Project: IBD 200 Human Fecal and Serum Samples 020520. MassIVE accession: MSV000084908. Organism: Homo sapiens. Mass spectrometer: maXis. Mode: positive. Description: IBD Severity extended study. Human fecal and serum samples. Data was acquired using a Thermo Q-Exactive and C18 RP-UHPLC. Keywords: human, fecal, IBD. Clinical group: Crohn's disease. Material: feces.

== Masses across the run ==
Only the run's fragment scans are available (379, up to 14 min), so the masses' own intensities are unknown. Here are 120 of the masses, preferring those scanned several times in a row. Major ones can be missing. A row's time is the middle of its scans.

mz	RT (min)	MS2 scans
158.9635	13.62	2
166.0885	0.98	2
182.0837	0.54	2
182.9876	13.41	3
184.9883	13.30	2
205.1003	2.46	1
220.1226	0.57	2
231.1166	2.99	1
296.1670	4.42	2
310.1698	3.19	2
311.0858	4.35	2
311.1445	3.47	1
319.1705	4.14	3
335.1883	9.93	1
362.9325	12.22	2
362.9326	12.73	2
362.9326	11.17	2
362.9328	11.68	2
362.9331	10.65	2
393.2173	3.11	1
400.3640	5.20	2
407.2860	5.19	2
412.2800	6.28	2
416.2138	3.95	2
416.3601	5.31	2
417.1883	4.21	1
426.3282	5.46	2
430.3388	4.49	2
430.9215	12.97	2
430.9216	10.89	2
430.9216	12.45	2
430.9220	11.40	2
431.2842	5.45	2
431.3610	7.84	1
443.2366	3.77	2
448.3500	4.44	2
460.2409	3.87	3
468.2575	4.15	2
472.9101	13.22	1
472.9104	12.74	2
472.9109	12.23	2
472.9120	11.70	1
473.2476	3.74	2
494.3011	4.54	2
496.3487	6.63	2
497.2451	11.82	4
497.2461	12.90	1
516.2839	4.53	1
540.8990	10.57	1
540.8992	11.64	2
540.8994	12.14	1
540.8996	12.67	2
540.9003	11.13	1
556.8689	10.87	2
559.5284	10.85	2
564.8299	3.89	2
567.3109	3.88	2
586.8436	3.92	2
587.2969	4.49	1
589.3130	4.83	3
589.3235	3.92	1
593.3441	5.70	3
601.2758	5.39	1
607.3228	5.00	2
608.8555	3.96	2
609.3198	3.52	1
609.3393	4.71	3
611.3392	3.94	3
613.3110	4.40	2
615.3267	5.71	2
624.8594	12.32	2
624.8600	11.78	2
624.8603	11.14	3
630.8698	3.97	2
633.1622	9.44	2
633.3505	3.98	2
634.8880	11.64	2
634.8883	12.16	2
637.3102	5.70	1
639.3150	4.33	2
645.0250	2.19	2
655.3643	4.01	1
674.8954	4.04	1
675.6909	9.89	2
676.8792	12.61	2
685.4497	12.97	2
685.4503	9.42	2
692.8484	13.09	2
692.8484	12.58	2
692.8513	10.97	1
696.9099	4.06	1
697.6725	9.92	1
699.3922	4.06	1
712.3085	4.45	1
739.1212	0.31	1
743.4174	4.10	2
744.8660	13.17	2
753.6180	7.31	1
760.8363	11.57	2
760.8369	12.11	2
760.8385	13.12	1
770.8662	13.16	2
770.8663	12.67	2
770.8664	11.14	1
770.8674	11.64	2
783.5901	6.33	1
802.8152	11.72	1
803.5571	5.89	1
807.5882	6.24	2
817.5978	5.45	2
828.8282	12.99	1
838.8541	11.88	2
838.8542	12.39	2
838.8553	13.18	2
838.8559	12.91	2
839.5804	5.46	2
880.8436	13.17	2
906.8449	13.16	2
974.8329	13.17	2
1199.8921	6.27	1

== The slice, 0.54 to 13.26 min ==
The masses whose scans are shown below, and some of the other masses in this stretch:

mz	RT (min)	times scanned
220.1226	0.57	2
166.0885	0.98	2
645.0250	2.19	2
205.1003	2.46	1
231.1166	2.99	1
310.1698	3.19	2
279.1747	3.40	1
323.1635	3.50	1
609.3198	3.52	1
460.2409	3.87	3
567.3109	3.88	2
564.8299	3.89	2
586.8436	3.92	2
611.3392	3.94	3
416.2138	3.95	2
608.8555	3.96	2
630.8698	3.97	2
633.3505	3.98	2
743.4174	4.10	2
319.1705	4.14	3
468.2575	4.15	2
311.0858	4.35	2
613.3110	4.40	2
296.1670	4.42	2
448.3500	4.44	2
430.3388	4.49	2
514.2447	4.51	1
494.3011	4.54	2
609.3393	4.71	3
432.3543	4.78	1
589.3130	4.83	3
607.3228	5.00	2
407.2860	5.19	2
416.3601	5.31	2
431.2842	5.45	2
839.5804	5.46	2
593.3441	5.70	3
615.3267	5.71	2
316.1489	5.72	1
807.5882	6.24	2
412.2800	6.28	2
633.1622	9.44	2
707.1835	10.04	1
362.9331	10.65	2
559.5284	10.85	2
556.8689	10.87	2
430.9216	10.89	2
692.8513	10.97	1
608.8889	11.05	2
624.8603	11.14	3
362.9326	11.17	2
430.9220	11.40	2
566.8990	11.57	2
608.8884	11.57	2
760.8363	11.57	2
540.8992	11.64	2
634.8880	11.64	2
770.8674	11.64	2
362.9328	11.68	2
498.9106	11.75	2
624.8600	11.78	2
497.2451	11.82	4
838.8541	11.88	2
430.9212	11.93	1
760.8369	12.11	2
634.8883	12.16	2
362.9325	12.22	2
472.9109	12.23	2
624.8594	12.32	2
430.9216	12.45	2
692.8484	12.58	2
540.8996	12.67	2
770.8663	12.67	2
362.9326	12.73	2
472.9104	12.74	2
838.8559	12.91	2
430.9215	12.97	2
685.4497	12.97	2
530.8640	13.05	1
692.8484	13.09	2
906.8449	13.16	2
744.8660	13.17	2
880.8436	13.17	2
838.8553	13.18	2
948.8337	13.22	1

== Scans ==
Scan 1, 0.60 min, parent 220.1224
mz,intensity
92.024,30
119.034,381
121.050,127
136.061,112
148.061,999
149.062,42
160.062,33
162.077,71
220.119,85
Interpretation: C10H14N5O+; most likely C10H13N5O as [M+H]+. No structure assigned. Estimated probability 0.89.
Chance of each structure for C10H13N5O [M+H]+: Zeatin, CC(=CCNc1nc[nH]c2ncnc1-2)CO 0.23; other 0.77
Assigned peaks: 119.034 C5H3N4+; 121.050 C5H5N4+; 136.061 C5H6N5+; 148.061 C6H6N5+; 162.077 C7H8N5+; 220.119 C10H14N5O+ precursor

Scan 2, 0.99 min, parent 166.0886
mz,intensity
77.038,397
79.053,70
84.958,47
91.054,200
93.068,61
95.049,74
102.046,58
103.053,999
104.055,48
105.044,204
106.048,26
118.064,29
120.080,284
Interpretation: Tentatively Phenylalanine, NC(Cc1ccccc1)C(=O)O (C9H11NO2, [M+H]+). Estimated probability 0.66.
Chance of each structure for C9H11NO2 [M+H]+: Phenylalanine, NC(Cc1ccccc1)C(=O)O 0.66; other 0.34
Assigned peaks: 77.038 C6H5+; 79.053 C6H7+; 91.054 C7H7+; 95.049 C6H7O+; 103.053 C8H7+; 120.080 C8H10N+

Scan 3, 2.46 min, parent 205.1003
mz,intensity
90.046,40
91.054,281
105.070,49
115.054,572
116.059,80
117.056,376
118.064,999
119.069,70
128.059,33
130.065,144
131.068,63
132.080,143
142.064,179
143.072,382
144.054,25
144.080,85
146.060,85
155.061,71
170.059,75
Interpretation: C11H13N2O2+; most likely C11H12N2O2 as [M+H]+. No structure assigned. Estimated probability 0.86.
Chance of each structure for C11H12N2O2 [M+H]+: Tryptophan, NC(Cc1c[nH]c2ccccc12)C(=O)O 0.16; other 0.84
Assigned peaks: 91.054 C7H7+; 105.070 C8H9+; 115.054 C9H7+; 118.064 C8H8N+; 130.065 C9H8N+; 132.080 C9H10N+; 142.064 C10H8N+; 144.080 C10H10N+; 146.060 C9H8NO+; 155.061 C10H7N2+; 170.059 C11H8NO+

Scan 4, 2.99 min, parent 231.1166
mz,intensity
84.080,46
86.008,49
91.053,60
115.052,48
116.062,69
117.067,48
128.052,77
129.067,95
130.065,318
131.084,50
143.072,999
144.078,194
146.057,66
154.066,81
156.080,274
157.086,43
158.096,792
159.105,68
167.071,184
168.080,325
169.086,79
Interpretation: [M+H]+ of C13H14N2O2, probably Tetrahydroharman-3-carboxylic acid, CC1NC(C(=O)O)Cc2c1[nH]c1ccccc21. Estimated probability 0.84.
Chance of each structure for C13H14N2O2 [M+H]+: Tetrahydroharman-3-carboxylic acid, CC1NC(C(=O)O)Cc2c1[nH]c1ccccc21 0.84; other 0.16
Assigned peaks: 84.080 C5H10N+; 91.053 C7H7+; 115.052 C4H7N2O2+; 117.067 C4H9N2O2+; 129.067 C5H9N2O2+; 130.065 C9H8N+ indolylmethyl (quinolinium); 131.084 C10H11+; 154.066 C11H8N+; 156.080 C11H10N+; 158.096 C11H12N+; 168.080 C12H10N+

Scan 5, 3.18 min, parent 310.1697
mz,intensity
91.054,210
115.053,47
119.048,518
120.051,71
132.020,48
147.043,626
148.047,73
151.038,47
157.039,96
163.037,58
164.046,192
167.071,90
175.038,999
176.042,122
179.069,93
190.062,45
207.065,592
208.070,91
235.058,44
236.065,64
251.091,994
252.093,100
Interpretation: The ion is C16H24NO5+. Estimated probability 1.00. Likely class: Cinnamic acids and derivatives.
Assigned peaks: 91.054 C7H7+; 115.053 C9H7+; 119.048 C8H7O+; 147.043 C9H7O2+; 151.038 C8H7O3+; 163.037 C9H7O3+; 167.071 C9H11O3+; 179.069 C10H11O3+; 207.065 C11H11O4+; 251.091 C13H15O5+

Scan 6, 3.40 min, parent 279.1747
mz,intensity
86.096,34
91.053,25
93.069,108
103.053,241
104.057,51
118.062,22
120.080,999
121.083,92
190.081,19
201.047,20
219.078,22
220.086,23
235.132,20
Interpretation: Tentatively 2-[[(2S)-2-amino-3-phenylpropanoyl]amino]hexanoic acid, CCCCC(NC(=O)C(N)Cc1ccccc1)C(=O)O or a related isomer (C15H22N2O3, [M+H]+). Estimated probability 0.52.
Assigned peaks: 93.069 C7H9+; 103.053 C8H7+; 120.080 C8H10N+

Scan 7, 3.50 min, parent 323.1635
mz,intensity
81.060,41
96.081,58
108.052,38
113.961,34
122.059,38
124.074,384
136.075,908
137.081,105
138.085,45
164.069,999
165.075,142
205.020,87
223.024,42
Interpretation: Best ion formula, uncertain: C16H23N2O5+. A better scan would help confirm this. Estimated probability 0.73.
Assigned peaks: 96.081 C6H10N+; 124.074 C7H10NO+; 136.075 C8H10NO+; 164.069 C9H10NO2+

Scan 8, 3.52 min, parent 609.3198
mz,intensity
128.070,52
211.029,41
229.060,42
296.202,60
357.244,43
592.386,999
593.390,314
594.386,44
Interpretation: Best ion formula, uncertain: C26H46N6NaO9+. Another ion of the same compound would help confirm this. Some main peaks are unassigned, so the spectrum may be mixed.

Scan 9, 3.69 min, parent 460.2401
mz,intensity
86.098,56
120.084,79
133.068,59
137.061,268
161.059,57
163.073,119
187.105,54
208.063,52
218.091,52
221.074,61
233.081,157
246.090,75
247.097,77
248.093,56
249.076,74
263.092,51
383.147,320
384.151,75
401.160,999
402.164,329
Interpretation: Best ion formula, uncertain: C24H34N3O6+. Another ion of the same compound would help confirm this.

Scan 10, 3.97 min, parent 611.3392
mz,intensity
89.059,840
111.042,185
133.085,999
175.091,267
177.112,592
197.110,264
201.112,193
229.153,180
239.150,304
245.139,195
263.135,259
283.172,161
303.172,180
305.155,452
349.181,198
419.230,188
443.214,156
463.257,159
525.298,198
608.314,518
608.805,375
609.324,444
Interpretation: Best ion formula, uncertain: C33H47N4O7+. A better scan would help confirm this. Estimated probability 0.57.
Assigned peaks: 229.153 C11H21N2O3+; 263.135 C9H19N4O5+; 305.155 C21H21O2+; 349.181 C23H25O3+; 443.214 C24H31N2O6+; 525.298 C30H41N2O6+

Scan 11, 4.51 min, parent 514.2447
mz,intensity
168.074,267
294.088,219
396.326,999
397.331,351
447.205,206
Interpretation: Best ion formula, uncertain: C28H36NO8+. Another ion of the same compound would help confirm this. Some main peaks are unassigned, so the spectrum may be mixed.

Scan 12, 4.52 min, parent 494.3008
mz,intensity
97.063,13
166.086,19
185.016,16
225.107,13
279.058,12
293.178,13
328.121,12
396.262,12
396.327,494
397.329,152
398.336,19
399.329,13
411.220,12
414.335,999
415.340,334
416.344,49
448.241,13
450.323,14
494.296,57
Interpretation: C27H44NO5S+; most likely C27H43NO5S as [M+H]+. No structure assigned. Estimated probability 0.81.
Assigned peaks: 396.327 C27H42NO+; 414.335 C27H44NO2+; 494.296 C27H44NO5S+ precursor

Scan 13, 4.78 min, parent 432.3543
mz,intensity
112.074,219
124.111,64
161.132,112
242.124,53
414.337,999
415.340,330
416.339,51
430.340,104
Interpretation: Tentatively CC1CNC2C(C)C3C(CC4C5CCC6CC(O)CCC6(C)C5CCC43C)OC2(O)C1 or a related isomer (C27H45NO3, [M+H]+). Estimated probability 0.51.
Chance of each structure for C27H45NO3 [M+H]+: CC1CNC2C(C)C3C(CC4C5CCC6CC(O)CCC6(C)C5CCC43C)OC2(O)C1 0.35; CC1CNC2(CC1O)OC1CC3C4CCC5CC(O)CCC5(C)C4CCC3(C)C1C2C 0.06; Peimine, CC1CCC2N(C1)CC1C3CC4C(CC(O)C5CC(O)CCC54C)C3CCC1C2(C)O 0.03; other 0.56
Assigned peaks: 112.074 C6H10NO+; 124.111 C8H14N+; 161.132 C12H17+; 414.337 C27H44NO2+

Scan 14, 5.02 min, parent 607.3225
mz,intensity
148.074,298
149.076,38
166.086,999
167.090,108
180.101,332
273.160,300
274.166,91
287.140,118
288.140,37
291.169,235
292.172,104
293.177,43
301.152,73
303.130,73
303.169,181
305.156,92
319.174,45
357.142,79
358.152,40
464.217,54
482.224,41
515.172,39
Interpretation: C33H43N4O7+; most likely C33H42N4O7 as [M+H]+. No structure assigned. Estimated probability 0.71.
Assigned peaks: 166.086 C9H12NO2+; 180.101 C10H14NO2+; 273.160 C16H21N2O2+; 274.166 C13H24NO5+; 482.224 C26H32N3O6+

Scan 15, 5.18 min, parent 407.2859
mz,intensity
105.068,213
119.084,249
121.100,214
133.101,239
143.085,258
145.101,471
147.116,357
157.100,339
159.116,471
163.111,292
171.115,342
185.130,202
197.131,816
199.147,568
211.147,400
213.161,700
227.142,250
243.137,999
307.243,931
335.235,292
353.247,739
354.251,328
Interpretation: Tentatively 3-alpha-7-beta-12-keto, CC(CCC(=O)O)C1CCC2C3C(O)CC4CC(O)CCC4(C)C3CC(=O)C12C (C24H38O5, [M+H]+). Estimated probability 0.69.
Chance of each structure for C24H38O5 [M+H]+: 3-alpha-7-beta-12-keto, CC(CCC(=O)O)C1CCC2C3C(O)CC4CC(O)CCC4(C)C3CC(=O)C12C 0.69; CC(CCC(=O)O)C1CC(=O)C2C3CCC4CC(O)CCC4(C)C3CC(O)C12C 0.03; other 0.28
Assigned peaks: 105.068 C8H9+; 119.084 C9H11+; 121.100 C9H13+; 133.101 C10H13+; 143.085 C11H11+; 145.101 C11H13+; 147.116 C11H15+; 157.100 C12H13+; 159.116 C12H15+; 163.111 C11H15O+; 171.115 C13H15+; 197.131 C15H17+; 199.147 C15H19+; 211.147 C16H19+; 213.161 C16H21+; 307.243 C23H31+; 335.235 C24H31O+; 353.247 C24H33O2+

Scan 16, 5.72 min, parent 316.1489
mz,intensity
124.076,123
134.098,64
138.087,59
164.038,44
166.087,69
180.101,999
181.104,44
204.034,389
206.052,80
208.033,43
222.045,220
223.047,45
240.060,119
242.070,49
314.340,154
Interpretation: Probably not a sample metabolite as such: calcium adduct ion, CaC13H26NO5+. Estimated probability 0.51.

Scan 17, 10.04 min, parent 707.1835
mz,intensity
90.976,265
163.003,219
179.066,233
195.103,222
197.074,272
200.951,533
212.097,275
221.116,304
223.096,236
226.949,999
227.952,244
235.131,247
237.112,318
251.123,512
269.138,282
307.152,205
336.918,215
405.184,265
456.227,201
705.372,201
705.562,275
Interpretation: Best ion formula, uncertain: C30H36NaO18+. Another ion of the same compound would help confirm this. Estimated probability 0.61.
Assigned peaks: 179.066 C8H12NaO3+; 195.103 C11H15O3+; 251.123 C12H20NaO4+

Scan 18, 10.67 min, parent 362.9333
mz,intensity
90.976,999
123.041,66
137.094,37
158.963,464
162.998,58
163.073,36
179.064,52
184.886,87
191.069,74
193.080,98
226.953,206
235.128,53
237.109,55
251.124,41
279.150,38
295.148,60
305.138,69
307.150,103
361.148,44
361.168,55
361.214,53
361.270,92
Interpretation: Likely inorganic or metal-containing ion. A better scan would help confirm this. Estimated probability 0.69.

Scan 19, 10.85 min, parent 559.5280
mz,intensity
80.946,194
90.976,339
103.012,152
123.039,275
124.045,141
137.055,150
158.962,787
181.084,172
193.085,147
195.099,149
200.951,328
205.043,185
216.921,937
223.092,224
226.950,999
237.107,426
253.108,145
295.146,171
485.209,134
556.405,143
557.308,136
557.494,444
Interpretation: Likely inorganic or metal-containing ion. A better scan would help confirm this. Estimated probability 0.71.

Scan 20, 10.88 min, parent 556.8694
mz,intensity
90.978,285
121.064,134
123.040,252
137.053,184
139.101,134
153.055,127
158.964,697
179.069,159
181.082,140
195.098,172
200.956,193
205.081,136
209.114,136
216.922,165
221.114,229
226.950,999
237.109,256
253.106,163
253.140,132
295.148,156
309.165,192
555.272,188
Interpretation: Likely inorganic or metal-containing ion. A better scan would help confirm this. Estimated probability 0.70.

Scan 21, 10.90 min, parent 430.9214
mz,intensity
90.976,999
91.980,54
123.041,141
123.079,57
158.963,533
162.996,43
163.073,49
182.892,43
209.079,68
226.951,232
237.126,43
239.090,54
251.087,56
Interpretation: Likely inorganic or metal-containing ion. Estimated probability 0.80.

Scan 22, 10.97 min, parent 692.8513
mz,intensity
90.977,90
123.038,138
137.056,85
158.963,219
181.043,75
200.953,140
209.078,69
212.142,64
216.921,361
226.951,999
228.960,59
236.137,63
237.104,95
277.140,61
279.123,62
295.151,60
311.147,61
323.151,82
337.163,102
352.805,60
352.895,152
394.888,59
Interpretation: Likely inorganic or metal-containing ion. Estimated probability 0.80.

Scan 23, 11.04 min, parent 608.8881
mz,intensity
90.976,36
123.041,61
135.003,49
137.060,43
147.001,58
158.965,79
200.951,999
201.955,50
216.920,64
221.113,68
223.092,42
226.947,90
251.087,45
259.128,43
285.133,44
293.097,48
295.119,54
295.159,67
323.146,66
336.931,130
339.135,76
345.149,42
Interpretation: Likely inorganic or metal-containing ion. Estimated probability 0.80.

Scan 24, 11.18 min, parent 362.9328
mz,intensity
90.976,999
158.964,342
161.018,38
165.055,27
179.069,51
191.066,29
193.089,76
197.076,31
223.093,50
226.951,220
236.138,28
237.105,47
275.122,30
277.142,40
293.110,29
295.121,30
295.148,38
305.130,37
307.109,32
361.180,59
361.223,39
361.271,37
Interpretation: Probably not a sample metabolite as such: salt cluster ion, C2H9O10SNa6+. Estimated probability 0.97.

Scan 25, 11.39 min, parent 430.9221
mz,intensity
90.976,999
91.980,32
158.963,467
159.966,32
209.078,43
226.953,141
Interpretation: Likely inorganic or metal-containing ion. Estimated probability 0.80.

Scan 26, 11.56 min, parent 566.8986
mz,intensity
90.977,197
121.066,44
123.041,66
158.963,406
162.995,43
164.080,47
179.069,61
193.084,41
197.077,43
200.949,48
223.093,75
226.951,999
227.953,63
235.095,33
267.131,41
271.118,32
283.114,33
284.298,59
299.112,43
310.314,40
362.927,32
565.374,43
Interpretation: Likely inorganic or metal-containing ion. Estimated probability 0.80.

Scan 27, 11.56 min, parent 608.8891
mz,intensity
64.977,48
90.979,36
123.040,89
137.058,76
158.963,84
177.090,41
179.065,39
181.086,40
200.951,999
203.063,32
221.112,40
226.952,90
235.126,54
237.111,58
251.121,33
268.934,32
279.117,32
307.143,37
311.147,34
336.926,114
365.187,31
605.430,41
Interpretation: Likely inorganic or metal-containing ion. Estimated probability 0.80.

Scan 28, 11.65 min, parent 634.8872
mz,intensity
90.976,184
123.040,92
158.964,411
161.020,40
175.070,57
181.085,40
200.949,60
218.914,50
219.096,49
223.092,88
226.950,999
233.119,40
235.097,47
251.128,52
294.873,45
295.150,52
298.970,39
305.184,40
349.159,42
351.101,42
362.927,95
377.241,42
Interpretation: Likely inorganic or metal-containing ion. Estimated probability 0.80.

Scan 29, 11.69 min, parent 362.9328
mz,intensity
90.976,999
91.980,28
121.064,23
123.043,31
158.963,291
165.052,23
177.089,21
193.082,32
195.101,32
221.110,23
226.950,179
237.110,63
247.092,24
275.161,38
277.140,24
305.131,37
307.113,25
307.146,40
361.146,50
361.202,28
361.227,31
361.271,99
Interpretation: Probably not a sample metabolite as such: salt cluster ion, C2H9O10SNa6+. A better scan would help confirm this. Estimated probability 0.95.

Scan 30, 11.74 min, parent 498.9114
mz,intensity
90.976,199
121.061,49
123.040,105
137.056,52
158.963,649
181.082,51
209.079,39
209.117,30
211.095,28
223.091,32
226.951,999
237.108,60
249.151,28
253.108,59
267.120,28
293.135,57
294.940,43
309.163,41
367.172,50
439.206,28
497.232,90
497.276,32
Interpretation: Likely inorganic or metal-containing ion. A better scan would help confirm this. Estimated probability 0.77.

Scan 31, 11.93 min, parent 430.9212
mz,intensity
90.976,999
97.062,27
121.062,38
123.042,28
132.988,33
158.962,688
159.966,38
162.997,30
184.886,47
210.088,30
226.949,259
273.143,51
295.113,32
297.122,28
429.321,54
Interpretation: Likely inorganic or metal-containing ion. Estimated probability 0.80.

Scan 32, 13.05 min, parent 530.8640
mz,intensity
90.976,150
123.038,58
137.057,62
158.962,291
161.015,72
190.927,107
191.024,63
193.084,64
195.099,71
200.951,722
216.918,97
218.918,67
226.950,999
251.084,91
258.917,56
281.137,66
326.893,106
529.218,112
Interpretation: Likely inorganic or metal-containing ion. Estimated probability 0.80.

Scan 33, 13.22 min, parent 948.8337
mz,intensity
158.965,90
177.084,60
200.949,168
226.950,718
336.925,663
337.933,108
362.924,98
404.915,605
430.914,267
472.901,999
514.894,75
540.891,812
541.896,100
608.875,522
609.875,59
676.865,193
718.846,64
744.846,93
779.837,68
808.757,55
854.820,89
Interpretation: Probably not a sample metabolite as such: salt cluster ion, C12H14N2O28Na12K+. Estimated probability 0.78.

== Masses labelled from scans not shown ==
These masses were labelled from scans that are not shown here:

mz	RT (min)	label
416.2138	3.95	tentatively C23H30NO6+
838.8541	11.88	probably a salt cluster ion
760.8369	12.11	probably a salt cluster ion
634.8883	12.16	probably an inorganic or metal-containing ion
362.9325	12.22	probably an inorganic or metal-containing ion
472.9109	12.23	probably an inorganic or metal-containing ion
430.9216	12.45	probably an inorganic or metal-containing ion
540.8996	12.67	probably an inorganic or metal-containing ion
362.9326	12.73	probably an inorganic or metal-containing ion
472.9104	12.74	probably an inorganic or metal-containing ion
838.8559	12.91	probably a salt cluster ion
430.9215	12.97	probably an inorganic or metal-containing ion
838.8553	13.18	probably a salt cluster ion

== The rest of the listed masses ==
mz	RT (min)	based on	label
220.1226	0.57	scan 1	probably C10H13N5O [M+H]+
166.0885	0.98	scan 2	tentatively Phenylalanine, C9H11NO2 [M+H]+
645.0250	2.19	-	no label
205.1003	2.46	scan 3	probably C11H12N2O2 [M+H]+
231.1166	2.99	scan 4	likely Tetrahydroharman-3-carboxylic acid, C13H14N2O2 [M+H]+
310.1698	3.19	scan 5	C16H24NO5+
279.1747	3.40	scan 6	tentatively 2-[[(2S)-2-amino-3-phenylpropanoyl]amino]hexanoic acid or an isomer, C15H22N2O3 [M+H]+
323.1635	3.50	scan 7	tentatively C16H23N2O5+
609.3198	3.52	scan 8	tentatively C26H46N6NaO9+ (the spectrum may be mixed)
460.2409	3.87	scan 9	tentatively C24H34N3O6+
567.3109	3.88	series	likely an ethoxylated polymer, in a series 44.026 Da apart in neutral mass
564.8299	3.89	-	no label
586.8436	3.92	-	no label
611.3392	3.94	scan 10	tentatively C33H47N4O7+
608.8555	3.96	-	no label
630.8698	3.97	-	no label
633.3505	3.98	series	likely an ethoxylated polymer, in a series 44.026 Da apart in neutral mass
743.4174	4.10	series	likely an ethoxylated polymer, in a series 44.026 Da apart in neutral mass
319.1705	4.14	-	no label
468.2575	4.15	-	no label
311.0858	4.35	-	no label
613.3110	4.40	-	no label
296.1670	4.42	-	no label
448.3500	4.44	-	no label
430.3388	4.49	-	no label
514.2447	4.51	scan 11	tentatively C28H36NO8+ (the spectrum may be mixed)
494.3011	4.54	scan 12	probably C27H43NO5S [M+H]+
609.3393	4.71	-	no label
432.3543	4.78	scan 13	tentatively CC1CNC2C(C)C3C(CC4C5CCC6CC(O)CCC6(C)C5CCC43C)OC2(O)C1 or an isomer, C27H45NO3 [M+H]+
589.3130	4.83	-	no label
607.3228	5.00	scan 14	probably C33H42N4O7 [M+H]+
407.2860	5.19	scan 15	tentatively 3-alpha-7-beta-12-keto, C24H38O5 [M+H]+
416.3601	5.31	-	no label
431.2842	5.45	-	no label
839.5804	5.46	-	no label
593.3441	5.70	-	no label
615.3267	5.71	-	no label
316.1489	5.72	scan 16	probably a calcium adduct ion
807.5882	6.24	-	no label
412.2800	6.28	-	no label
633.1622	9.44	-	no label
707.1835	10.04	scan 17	tentatively C30H36NaO18+
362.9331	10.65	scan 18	probably an inorganic or metal-containing ion
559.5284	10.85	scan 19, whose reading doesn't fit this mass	no label
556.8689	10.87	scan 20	probably an inorganic or metal-containing ion
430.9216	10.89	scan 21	probably an inorganic or metal-containing ion
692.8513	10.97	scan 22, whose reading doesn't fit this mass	no label
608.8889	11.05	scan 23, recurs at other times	probably an inorganic or metal-containing ion (perhaps background, or a peak's tail)
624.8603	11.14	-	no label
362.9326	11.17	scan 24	probably a salt cluster ion
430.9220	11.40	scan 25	probably an inorganic or metal-containing ion
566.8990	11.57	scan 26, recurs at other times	probably an inorganic or metal-containing ion (perhaps background, or a peak's tail)
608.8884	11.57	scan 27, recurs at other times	probably an inorganic or metal-containing ion (perhaps background, or a peak's tail)
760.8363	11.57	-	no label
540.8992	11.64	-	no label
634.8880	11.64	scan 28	probably an inorganic or metal-containing ion
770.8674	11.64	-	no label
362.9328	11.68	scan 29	probably a salt cluster ion
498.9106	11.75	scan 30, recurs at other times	probably an inorganic or metal-containing ion (perhaps background, or a peak's tail)
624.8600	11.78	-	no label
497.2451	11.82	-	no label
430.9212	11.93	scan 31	probably an inorganic or metal-containing ion
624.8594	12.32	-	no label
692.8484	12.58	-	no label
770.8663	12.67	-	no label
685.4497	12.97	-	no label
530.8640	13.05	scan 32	probably an inorganic or metal-containing ion
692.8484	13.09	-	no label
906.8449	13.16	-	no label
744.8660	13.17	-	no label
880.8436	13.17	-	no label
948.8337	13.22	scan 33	probably a salt cluster ion